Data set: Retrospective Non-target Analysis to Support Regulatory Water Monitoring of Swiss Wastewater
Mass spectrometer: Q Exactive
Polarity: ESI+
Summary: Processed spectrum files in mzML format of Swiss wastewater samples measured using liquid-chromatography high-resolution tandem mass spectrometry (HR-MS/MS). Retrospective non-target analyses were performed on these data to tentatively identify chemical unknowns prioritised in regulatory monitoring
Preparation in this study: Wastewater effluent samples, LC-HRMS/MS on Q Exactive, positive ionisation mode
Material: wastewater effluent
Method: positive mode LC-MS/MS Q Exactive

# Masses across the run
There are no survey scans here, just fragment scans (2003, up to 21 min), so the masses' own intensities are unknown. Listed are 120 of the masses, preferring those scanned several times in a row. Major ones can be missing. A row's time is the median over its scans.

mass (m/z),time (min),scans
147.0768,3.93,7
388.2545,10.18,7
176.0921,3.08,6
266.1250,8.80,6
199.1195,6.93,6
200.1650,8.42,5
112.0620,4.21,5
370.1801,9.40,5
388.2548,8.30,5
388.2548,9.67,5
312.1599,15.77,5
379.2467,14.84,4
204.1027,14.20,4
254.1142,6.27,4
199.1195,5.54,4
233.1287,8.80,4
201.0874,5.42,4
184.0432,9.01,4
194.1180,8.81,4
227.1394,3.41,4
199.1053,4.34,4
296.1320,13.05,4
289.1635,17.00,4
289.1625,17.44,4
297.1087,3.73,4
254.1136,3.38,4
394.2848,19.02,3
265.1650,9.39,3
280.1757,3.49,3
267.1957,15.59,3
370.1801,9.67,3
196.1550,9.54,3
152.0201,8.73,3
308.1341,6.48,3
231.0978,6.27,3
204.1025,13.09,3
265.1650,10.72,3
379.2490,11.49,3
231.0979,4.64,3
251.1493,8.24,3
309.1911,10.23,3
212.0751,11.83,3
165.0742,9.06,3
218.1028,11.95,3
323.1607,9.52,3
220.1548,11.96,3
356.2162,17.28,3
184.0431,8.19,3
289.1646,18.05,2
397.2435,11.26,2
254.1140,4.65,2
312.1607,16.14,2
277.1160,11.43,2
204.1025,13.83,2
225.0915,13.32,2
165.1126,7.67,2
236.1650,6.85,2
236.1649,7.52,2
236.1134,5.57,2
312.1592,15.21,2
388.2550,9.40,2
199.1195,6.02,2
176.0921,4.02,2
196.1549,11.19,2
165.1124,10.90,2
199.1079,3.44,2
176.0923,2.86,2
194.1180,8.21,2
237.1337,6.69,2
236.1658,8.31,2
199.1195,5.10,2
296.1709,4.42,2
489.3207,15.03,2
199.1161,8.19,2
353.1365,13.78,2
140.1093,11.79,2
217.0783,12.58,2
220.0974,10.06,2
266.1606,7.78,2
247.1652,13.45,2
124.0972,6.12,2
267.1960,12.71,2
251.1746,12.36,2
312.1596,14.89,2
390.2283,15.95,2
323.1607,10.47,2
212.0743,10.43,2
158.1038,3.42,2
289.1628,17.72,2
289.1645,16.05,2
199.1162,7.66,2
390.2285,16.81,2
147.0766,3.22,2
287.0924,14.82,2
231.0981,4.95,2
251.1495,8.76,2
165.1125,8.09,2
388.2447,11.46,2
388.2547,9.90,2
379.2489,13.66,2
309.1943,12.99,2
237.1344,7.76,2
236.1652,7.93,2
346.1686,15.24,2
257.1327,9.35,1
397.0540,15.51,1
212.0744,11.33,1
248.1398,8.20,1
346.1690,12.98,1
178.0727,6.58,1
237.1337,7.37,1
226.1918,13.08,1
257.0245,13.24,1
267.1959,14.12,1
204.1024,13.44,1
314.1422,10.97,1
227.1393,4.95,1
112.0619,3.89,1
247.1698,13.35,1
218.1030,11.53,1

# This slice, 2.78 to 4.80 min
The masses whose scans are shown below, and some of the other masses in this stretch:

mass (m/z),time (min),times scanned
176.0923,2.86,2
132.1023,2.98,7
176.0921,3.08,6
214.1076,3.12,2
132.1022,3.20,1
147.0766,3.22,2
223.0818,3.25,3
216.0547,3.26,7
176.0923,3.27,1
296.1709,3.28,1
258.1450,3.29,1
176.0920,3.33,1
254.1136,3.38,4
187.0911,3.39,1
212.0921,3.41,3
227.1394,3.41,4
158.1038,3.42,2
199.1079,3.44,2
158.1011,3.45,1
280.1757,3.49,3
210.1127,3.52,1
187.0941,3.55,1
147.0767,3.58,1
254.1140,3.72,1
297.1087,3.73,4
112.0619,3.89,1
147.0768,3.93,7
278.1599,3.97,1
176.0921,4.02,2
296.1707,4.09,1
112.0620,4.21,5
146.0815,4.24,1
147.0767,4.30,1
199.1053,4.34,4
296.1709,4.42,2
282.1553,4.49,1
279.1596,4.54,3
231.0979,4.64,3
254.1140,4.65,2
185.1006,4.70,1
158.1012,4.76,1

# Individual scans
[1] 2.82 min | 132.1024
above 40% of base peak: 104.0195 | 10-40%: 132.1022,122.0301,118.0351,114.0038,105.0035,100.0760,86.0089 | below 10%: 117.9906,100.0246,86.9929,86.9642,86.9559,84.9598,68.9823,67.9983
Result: Likely formula C6H13NO2 ([M+H]+, ion C6H14NO2+). Some main peaks are unassigned, so the spectrum may be mixed.

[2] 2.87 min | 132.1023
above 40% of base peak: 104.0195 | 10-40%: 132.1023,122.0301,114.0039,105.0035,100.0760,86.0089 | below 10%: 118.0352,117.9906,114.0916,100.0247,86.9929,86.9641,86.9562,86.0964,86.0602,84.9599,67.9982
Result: Likely formula C6H13NO2 ([M+H]+, ion C6H14NO2+). Some main peaks are unassigned, so the spectrum may be mixed.

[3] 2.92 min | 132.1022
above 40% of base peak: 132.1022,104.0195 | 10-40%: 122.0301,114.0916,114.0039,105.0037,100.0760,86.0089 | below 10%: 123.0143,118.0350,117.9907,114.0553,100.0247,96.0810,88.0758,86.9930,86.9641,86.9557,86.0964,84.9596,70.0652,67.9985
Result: Likely formula C6H13NO2 ([M+H]+, ion C6H14NO2+). Some main peaks are unassigned, so the spectrum may be mixed.

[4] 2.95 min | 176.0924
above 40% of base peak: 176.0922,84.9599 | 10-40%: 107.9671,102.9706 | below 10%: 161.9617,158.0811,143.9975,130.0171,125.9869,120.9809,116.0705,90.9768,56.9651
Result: Ion formula probably C7H14NO4+. The call may need more than this one scan. Some main peaks are unassigned, so the spectrum may be mixed.

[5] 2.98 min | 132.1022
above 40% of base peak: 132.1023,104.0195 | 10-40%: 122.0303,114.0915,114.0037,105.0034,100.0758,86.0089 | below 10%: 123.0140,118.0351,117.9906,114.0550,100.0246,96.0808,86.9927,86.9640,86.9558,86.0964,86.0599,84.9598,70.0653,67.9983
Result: Likely formula C6H13NO2 ([M+H]+, ion C6H14NO2+). Some main peaks are unassigned, so the spectrum may be mixed.

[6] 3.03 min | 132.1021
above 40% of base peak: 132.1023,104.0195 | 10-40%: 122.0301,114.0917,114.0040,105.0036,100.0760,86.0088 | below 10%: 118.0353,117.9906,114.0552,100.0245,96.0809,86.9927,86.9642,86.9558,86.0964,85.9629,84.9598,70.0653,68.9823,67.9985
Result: Likely formula C6H13NO2 ([M+H]+, ion C6H14NO2+). Some main peaks are unassigned, so the spectrum may be mixed.

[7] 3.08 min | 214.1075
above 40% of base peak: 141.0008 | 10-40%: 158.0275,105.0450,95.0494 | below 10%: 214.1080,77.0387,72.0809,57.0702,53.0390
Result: Low-mass fragments fit 105.0450 C6H5N2+, 95.0494 C6H7O+, 77.0387 C6H5+, 57.0702 C4H9+, 53.0390 C4H5+.

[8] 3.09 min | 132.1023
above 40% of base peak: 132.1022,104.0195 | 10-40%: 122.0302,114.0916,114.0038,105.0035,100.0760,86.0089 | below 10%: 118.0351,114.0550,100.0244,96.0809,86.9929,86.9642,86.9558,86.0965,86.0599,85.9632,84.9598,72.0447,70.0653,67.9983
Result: Likely formula C6H13NO2 ([M+H]+, ion C6H14NO2+). Some main peaks are unassigned, so the spectrum may be mixed.

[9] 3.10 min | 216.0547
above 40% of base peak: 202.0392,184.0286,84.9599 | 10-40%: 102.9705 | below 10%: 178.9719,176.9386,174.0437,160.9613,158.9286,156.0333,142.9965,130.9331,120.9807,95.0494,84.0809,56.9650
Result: Likely calcium adduct ion: CaC7H14NO4+. Confidence 0.68.

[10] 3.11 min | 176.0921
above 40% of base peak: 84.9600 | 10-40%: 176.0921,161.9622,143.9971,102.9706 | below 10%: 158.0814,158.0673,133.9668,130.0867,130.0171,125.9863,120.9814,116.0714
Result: The ion is C7H14NO4+. A better scan would help confirm this. Some main peaks are unassigned, so the spectrum may be mixed.

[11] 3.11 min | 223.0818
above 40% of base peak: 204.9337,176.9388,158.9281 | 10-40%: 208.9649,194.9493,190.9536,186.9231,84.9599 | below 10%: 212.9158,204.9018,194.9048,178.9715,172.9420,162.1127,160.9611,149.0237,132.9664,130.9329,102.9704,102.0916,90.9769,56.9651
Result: Likely inorganic or metal-containing ion. Confidence 0.80.

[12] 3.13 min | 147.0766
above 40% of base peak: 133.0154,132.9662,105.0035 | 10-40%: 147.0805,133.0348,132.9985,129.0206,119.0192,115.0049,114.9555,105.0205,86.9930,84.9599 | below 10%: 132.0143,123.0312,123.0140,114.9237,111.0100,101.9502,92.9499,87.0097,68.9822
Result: The ion is C5H11N2O3+. A better scan would help confirm this. Some main peaks are unassigned, so the spectrum may be mixed.

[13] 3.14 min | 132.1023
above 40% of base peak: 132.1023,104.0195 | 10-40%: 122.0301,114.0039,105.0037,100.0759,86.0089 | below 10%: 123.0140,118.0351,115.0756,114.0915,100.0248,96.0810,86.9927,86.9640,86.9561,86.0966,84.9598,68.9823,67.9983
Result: Likely formula C6H13NO2 ([M+H]+, ion C6H14NO2+). Some main peaks are unassigned, so the spectrum may be mixed.

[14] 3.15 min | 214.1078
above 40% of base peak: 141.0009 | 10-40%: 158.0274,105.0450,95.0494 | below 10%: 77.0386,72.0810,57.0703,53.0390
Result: Ion formula probably C10H16NO4+. The call may need more than this one scan. Some main peaks are unassigned, so the spectrum may be mixed.

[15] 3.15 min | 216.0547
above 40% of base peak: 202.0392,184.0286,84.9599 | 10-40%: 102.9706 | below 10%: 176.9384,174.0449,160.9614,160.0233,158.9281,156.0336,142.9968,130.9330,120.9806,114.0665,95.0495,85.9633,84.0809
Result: Likely calcium adduct ion: CaC7H14NO4+. Confidence 0.68.

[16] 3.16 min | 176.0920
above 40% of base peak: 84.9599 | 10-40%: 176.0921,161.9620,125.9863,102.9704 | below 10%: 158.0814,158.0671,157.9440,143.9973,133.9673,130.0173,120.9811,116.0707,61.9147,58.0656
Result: The ion is C7H14NO4+. A better scan would help confirm this. Some main peaks are unassigned, so the spectrum may be mixed.

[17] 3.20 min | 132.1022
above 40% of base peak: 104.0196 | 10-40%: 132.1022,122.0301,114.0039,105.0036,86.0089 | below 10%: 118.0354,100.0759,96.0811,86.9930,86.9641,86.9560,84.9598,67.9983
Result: The ion is C6H14NO2+. Some main peaks are unassigned, so the spectrum may be mixed.

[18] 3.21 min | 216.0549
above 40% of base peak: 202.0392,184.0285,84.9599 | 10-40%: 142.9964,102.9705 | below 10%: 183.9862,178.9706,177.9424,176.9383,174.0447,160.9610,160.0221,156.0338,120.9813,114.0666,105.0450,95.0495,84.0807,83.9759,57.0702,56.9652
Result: Likely calcium adduct ion: CaC7H14NO4+. Confidence 0.68.

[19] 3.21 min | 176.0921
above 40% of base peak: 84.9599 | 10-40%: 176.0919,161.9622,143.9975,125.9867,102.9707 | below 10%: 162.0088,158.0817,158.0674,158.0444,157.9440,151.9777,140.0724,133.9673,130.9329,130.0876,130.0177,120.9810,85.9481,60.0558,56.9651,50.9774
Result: The ion is C7H14NO4+. A better scan would help confirm this. Some main peaks are unassigned, so the spectrum may be mixed.

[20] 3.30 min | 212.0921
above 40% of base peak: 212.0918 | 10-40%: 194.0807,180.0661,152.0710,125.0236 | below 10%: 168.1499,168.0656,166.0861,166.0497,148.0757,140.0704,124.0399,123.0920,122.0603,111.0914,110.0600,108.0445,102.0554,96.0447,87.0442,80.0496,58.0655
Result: The ion is C10H14NO4+. Confidence 0.98.
Annotated peaks:
58.0655 C3H8N+
80.0496 C5H6N+
87.0442 C4H7O2+
96.0447 C5H6NO+
102.0554 C4H8NO2+
108.0445 C6H6NO+
110.0600 C6H8NO+
122.0603 C7H8NO+ (C3H6O3 lost)
124.0399 C6H6NO2+ (C4H8O2 lost)
125.0236 C6H5O3+ (C4H9NO lost)
140.0704 C7H10NO2+ (C3H4O2 lost)
148.0757 C9H10NO+ (CH2O2 + H2O lost)
152.0710 C8H10NO2+ (C2H4O2 lost)
166.0497 C8H8NO3+ (C2H6O lost)
166.0861 C9H12NO2+ (CH2O2 lost)
168.0656 C8H10NO3+ (C2H4O lost)
180.0661 C9H10NO3+ (CH4O lost)
212.0918 precursor

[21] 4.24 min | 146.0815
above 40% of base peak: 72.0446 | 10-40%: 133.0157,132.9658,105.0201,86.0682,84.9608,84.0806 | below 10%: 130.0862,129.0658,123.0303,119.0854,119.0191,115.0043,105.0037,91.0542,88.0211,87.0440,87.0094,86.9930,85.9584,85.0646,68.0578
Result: Likely formula C6H11NO3 ([M+H]+, ion C6H12NO3+). Confidence 0.91.
Annotated peaks:
72.0446 C3H6NO+ (C3H6O2 lost)
84.0806 C5H10N+ (CH2O3 lost)
85.0646 C5H9O+ (CH3NO2 lost)
87.0440 C4H7O2+ (C2H5NO lost)

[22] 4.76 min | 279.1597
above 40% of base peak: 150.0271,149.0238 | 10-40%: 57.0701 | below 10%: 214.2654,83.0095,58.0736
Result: Likely formula C16H22O4 ([M+H]+, ion C16H23O4+). Confidence 0.95. Class: Benzene and substituted derivatives.
Annotated peaks:
57.0701 C4H9+
149.0238 C8H5O3+
Chance of each structure for C16H22O4 [M+H]+:
29% Dibutyl phthalate, CCCCOC(=O)c1ccccc1C(=O)OCCCC
9% Diisobutyl phthalate, CC(C)COC(=O)c1ccccc1C(=O)OCC(C)C
4% Octyl hydrogen phthalate, CCCCCCCCOC(=O)c1ccccc1C(=O)O
58% none of these

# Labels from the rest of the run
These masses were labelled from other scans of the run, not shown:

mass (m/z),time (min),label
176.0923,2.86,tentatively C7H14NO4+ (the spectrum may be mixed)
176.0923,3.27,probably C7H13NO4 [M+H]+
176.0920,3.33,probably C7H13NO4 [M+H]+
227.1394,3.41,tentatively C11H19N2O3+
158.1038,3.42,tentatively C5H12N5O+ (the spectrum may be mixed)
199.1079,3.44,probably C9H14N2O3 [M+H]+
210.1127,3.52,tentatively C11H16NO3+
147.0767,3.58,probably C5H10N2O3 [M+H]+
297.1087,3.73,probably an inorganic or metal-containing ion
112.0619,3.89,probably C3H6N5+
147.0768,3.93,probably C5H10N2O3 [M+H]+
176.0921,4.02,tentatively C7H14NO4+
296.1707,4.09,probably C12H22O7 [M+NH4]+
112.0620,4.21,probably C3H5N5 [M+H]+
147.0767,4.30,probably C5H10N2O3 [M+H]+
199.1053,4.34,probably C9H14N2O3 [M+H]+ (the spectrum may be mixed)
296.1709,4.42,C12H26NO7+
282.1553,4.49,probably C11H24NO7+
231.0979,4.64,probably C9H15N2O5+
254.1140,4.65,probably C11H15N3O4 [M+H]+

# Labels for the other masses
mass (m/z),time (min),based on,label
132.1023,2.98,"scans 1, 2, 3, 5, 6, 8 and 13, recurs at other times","probably C6H13NO2 [M+H]+ (the spectrum may be mixed) (perhaps background, or a peak's tail)"
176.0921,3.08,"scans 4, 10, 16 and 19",tentatively C7H14NO4+ (the spectrum may be mixed)
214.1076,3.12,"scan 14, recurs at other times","tentatively C10H16NO4+ (the spectrum may be mixed) (perhaps background, or a peak's tail)"
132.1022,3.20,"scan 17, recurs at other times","probably C6H14NO2+ (the spectrum may be mixed) (perhaps background, or a peak's tail)"
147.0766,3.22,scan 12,probably C5H11N2O3+ (the spectrum may be mixed)
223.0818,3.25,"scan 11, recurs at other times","probably an inorganic or metal-containing ion (perhaps background, or a peak's tail)"
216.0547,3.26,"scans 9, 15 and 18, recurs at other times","probably a calcium adduct ion (perhaps background, or a peak's tail)"
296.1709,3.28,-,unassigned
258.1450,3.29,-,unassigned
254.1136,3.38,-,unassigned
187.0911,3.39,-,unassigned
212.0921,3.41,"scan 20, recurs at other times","C10H14NO4+ (perhaps background, or a peak's tail)"
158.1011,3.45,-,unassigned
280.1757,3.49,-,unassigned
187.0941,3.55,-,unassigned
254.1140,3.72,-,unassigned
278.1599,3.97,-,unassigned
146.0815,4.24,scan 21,probably C6H11NO3 [M+H]+
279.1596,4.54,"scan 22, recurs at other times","probably C16H22O4 [M+H]+ (perhaps background, or a peak's tail)"
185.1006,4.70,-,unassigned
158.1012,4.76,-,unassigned